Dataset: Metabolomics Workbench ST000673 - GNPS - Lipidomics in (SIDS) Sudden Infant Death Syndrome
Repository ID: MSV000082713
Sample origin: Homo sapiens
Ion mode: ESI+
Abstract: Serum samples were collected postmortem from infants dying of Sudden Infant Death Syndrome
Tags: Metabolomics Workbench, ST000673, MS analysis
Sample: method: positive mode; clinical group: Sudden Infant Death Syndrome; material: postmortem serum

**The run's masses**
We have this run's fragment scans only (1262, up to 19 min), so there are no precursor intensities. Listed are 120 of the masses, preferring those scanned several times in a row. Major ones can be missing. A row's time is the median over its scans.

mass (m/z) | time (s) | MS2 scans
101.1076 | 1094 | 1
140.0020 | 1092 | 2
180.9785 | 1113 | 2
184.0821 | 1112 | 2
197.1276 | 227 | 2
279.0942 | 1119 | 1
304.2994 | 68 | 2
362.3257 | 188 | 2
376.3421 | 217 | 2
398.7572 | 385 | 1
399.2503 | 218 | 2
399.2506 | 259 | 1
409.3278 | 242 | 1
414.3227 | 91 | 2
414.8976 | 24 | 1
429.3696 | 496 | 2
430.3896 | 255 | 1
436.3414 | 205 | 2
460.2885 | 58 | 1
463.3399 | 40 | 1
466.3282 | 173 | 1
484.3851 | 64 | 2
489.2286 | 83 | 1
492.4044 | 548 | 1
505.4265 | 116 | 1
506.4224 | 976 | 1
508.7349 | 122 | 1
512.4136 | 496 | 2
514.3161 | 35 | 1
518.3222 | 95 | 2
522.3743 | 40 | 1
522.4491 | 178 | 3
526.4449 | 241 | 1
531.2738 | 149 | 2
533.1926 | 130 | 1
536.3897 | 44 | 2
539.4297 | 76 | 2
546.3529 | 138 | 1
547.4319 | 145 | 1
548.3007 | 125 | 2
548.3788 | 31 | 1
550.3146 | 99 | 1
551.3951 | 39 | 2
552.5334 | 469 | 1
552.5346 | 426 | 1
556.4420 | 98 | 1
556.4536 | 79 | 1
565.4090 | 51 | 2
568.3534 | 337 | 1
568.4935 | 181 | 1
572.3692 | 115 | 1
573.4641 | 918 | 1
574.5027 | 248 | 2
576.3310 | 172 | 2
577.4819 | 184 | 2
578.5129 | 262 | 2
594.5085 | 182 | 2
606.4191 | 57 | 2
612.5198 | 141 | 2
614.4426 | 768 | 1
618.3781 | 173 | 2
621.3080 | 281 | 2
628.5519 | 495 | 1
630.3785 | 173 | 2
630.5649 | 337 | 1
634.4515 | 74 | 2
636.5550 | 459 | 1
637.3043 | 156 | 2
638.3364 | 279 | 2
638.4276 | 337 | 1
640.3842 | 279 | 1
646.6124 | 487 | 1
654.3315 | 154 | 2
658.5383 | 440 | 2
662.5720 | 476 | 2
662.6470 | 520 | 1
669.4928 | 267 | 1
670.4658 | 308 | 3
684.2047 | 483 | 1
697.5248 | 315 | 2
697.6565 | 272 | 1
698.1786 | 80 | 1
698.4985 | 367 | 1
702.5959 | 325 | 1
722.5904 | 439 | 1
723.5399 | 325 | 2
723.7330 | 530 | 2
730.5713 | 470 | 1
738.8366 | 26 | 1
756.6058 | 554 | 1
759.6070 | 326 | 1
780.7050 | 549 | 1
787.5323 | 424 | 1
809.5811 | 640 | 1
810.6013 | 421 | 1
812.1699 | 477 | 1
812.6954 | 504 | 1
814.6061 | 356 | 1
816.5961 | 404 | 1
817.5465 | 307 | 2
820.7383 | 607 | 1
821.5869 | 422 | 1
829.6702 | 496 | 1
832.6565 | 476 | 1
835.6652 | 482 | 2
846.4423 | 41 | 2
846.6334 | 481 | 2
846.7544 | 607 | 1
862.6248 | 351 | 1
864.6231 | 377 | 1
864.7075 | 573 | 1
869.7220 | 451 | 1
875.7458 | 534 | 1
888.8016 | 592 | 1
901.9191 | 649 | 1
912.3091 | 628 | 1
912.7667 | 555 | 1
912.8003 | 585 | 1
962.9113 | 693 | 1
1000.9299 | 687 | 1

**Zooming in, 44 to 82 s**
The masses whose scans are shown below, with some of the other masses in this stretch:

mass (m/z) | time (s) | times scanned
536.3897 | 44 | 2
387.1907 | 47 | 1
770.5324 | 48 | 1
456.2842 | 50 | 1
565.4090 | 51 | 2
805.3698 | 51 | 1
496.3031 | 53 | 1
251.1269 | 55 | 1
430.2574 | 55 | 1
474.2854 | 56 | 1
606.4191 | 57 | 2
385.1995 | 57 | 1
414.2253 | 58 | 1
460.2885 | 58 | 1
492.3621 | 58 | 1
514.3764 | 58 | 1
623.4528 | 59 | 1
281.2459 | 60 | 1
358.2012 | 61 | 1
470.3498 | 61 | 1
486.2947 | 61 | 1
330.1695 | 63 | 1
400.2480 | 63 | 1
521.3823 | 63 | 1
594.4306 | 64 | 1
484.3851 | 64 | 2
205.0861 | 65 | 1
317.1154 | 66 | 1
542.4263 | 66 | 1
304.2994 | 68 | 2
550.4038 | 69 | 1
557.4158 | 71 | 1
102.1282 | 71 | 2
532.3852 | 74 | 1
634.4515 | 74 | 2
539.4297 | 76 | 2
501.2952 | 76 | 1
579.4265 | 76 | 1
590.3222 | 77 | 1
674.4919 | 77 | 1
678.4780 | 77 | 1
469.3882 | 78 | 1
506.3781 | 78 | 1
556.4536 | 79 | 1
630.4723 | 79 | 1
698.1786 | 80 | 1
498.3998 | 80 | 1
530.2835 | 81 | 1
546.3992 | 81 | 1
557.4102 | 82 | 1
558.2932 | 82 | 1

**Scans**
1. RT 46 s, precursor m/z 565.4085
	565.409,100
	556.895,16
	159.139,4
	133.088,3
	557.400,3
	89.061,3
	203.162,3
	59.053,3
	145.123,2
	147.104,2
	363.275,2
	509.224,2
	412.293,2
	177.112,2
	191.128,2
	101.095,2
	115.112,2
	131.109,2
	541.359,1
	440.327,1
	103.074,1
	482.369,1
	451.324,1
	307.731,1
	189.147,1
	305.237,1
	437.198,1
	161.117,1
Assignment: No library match. No formula scored well. Small ions: 145.123 C8H17O2+, 89.061 C4H9O2+.

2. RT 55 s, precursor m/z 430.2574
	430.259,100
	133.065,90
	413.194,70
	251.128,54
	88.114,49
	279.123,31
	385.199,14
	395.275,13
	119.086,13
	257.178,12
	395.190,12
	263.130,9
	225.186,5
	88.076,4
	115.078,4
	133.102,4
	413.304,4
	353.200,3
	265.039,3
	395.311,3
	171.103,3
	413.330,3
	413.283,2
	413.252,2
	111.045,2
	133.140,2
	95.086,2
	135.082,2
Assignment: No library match. No formula scored well. Precursor loses C2H7N to 385.199. Small ions: 119.086 C9H11+.

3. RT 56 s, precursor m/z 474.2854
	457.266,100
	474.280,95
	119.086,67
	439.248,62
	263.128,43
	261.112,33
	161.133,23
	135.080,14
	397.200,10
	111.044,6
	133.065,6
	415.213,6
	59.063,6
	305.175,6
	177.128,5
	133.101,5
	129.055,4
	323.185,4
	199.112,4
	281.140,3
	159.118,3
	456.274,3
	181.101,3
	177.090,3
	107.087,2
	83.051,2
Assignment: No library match. No formula scored well. Precursor loses H2O + NH3 to 439.248. Small ions: 161.133 C12H17+, 119.086 C9H11+.

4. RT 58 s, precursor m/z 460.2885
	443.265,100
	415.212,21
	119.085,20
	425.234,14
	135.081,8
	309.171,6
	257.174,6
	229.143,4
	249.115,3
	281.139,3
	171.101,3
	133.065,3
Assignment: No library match. No formula scored well. Precursor loses NH3 to 443.265. Small ions: 119.085 C9H11+.

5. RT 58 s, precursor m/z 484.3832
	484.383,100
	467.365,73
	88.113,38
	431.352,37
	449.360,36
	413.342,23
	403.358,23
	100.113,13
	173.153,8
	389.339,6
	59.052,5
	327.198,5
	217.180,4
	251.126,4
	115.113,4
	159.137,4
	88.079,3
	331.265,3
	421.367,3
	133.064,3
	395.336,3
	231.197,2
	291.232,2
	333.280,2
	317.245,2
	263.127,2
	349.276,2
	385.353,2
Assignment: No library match. No formula scored well. Small ions: 100.113 C6H14N+, 88.113 C5H14N+.

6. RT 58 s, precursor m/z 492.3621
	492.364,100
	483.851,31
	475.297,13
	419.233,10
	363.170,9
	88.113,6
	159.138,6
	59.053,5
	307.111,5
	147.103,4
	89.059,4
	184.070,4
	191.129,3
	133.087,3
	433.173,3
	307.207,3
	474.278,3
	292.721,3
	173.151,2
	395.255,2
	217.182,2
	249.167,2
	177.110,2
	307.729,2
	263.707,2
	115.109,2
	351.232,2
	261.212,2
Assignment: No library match. No formula scored well. Small ions: 89.059 C4H9O2+, 88.113 C5H14N+.

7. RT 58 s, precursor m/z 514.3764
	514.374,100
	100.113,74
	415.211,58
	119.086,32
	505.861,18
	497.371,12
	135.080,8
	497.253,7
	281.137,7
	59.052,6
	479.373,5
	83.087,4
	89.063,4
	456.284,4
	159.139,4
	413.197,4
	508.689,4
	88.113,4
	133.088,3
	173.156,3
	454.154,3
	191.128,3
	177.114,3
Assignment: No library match. No formula scored well. Small ions: 119.086 C9H11+, 100.113 C6H14N+, 88.113 C5H14N+, 83.087 C6H11+.

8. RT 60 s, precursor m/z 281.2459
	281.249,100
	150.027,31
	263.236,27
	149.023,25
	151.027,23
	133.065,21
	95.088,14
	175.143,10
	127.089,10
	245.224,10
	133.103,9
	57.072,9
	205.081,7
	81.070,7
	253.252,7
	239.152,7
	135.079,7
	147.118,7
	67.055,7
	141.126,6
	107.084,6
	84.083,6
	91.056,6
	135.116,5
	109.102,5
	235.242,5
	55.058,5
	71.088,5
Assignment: The ion is C18H33O2+. A better scan would help confirm this.

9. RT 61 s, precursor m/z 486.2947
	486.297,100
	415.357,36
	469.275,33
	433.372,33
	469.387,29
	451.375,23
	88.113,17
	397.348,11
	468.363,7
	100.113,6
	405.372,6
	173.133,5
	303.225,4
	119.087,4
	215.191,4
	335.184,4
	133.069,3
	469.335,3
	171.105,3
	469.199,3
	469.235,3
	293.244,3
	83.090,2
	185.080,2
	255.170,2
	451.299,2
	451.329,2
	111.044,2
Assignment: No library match. No formula scored well. Small ions: 173.133 C13H17+, 100.113 C6H14N+, 88.113 C5H14N+.

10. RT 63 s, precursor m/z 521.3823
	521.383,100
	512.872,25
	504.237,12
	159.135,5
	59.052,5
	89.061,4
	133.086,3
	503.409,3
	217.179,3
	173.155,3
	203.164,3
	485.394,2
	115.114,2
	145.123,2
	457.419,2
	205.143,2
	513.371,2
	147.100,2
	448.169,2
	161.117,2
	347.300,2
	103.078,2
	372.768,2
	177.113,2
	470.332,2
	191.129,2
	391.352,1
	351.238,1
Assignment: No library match. No formula scored well. Small ions: 173.155 C10H21O2+, 145.123 C8H17O2+, 89.061 C4H9O2+.

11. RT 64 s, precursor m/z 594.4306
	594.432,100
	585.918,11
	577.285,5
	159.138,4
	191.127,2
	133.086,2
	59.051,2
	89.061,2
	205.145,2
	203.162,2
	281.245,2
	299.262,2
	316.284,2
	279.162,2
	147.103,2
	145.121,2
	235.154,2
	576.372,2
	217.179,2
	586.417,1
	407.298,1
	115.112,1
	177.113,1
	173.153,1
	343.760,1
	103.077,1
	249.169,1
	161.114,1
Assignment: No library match. No formula scored well. Small ions: 103.077 C5H11O2+, 89.061 C4H9O2+.

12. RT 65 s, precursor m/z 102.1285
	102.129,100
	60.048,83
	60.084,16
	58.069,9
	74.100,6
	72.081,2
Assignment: Ion formula probably C6H16N+.

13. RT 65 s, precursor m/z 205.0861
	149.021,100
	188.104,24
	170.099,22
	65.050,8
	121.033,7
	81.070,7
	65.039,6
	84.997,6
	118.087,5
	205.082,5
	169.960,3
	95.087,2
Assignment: The ion is C12H13O3+. Some main peaks are unassigned, so the spectrum may be mixed.

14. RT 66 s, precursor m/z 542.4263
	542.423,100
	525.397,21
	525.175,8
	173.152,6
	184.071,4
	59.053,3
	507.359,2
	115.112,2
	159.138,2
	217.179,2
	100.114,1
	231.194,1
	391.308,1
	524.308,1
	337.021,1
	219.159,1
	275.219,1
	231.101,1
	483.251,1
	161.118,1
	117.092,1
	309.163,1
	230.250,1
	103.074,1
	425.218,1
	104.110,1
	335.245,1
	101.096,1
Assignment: Likely formula C27H56O9 ([M+NH4]+, ion C27H60NO9+). A better scan would help confirm this.
Structure candidates for C27H56O9 [M+NH4]+, most likely first:
CCCCCCCCCCCOCCOCCOCCOCCOCCOCCOCCOCCO: 42%
not listed: 58%

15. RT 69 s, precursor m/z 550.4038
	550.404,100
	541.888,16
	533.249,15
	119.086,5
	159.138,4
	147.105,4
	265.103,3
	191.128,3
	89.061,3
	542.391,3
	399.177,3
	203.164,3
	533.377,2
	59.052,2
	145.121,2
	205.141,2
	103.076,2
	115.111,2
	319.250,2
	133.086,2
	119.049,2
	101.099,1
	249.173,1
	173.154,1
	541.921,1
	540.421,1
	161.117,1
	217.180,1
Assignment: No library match. No formula scored well. Precursor loses NH3 to 533.377. Small ions: 119.086 C9H11+, 89.061 C4H9O2+.

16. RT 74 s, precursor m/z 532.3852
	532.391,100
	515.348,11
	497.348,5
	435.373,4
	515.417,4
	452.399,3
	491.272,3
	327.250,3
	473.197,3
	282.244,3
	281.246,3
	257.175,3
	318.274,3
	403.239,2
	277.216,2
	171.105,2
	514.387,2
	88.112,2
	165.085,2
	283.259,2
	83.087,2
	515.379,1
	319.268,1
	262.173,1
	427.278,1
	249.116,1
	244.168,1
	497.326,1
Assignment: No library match. No formula scored well. Precursor loses H2O + NH3 to 497.348. Small ions: 88.112 C5H14N+.

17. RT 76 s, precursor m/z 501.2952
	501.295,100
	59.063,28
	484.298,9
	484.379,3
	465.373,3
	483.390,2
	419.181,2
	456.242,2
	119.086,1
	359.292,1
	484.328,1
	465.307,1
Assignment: Ion formula probably C28H41N2O6+. Another ion of the same compound would help confirm this.

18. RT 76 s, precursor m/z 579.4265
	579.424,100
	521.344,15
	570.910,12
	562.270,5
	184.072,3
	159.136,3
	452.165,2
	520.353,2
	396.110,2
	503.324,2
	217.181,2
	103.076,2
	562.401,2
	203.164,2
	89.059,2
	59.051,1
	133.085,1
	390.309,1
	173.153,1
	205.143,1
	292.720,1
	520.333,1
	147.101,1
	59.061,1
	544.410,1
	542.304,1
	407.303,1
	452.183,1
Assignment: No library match. No formula scored well. Precursor loses NH3 to 562.401, C3H9N to 520.353. Small ions: 89.059 C4H9O2+, 59.061 C2H7N2+.

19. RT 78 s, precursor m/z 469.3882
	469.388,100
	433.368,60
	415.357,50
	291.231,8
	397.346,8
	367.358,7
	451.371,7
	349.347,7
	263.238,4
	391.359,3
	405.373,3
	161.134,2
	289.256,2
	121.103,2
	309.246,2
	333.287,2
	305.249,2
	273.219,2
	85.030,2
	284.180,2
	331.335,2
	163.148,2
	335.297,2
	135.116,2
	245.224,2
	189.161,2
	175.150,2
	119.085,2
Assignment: Likely formula C28H52O5 ([M+H]+, ion C28H53O5+).

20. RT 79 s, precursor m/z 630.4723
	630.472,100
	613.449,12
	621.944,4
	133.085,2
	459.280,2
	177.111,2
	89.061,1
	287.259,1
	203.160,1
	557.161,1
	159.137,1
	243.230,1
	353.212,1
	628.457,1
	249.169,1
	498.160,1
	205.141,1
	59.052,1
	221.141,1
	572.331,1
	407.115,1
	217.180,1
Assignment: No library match. No formula scored well. Precursor loses NH3 to 613.449. Small ions: 89.061 C4H9O2+.

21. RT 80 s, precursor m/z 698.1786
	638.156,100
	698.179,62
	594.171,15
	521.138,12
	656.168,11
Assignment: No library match. No formula scored well. Precursor loses C2H2O to 656.168, C2H4O2 to 638.156.

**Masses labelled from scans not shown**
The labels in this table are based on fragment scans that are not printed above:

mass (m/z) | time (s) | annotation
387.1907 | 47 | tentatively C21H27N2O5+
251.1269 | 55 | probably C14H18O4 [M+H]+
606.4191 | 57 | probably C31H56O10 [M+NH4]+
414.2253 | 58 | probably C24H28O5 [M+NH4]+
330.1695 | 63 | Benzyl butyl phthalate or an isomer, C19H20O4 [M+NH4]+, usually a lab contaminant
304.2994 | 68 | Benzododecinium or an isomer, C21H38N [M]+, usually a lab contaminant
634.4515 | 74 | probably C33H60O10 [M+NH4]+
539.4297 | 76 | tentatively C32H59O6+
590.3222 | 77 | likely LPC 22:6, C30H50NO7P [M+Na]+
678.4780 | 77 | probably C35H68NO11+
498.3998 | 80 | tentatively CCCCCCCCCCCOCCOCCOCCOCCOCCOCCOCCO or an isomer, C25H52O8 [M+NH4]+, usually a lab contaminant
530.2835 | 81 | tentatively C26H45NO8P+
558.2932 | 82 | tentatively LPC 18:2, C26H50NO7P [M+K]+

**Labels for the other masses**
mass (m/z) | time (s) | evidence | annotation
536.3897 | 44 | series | probably an ethoxylated polymer, in a series with steps of C2H4O
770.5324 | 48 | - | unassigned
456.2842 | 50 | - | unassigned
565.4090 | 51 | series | probably an ethoxylated polymer, in a series with steps of C2H4O
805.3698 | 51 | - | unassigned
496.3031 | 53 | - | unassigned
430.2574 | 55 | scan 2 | unassigned
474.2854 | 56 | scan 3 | unassigned
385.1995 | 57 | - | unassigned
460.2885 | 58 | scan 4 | unassigned
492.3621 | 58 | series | probably an ethoxylated polymer, in a series with steps of C2H4O
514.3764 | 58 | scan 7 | unassigned
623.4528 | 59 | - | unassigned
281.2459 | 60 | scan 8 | probably C18H33O2+
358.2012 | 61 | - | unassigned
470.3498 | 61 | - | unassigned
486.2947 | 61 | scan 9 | unassigned
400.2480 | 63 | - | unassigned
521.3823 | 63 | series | probably an ethoxylated polymer, in a series with steps of C2H4O
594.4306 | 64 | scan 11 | unassigned
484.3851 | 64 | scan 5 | unassigned
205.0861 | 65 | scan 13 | probably C12H13O3+ (the spectrum may be mixed)
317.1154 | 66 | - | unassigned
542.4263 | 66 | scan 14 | probably C27H56O9 [M+NH4]+
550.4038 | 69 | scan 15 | unassigned
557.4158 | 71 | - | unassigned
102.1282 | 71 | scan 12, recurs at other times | tentatively C6H16N+ (perhaps background, or a peak's tail)
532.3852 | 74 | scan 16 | unassigned
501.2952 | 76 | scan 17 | tentatively C28H41N2O6+
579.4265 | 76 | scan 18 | unassigned
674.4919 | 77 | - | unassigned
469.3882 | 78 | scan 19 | probably C28H52O5 [M+H]+
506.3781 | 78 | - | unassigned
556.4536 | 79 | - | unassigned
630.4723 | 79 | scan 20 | unassigned
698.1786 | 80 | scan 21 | unassigned
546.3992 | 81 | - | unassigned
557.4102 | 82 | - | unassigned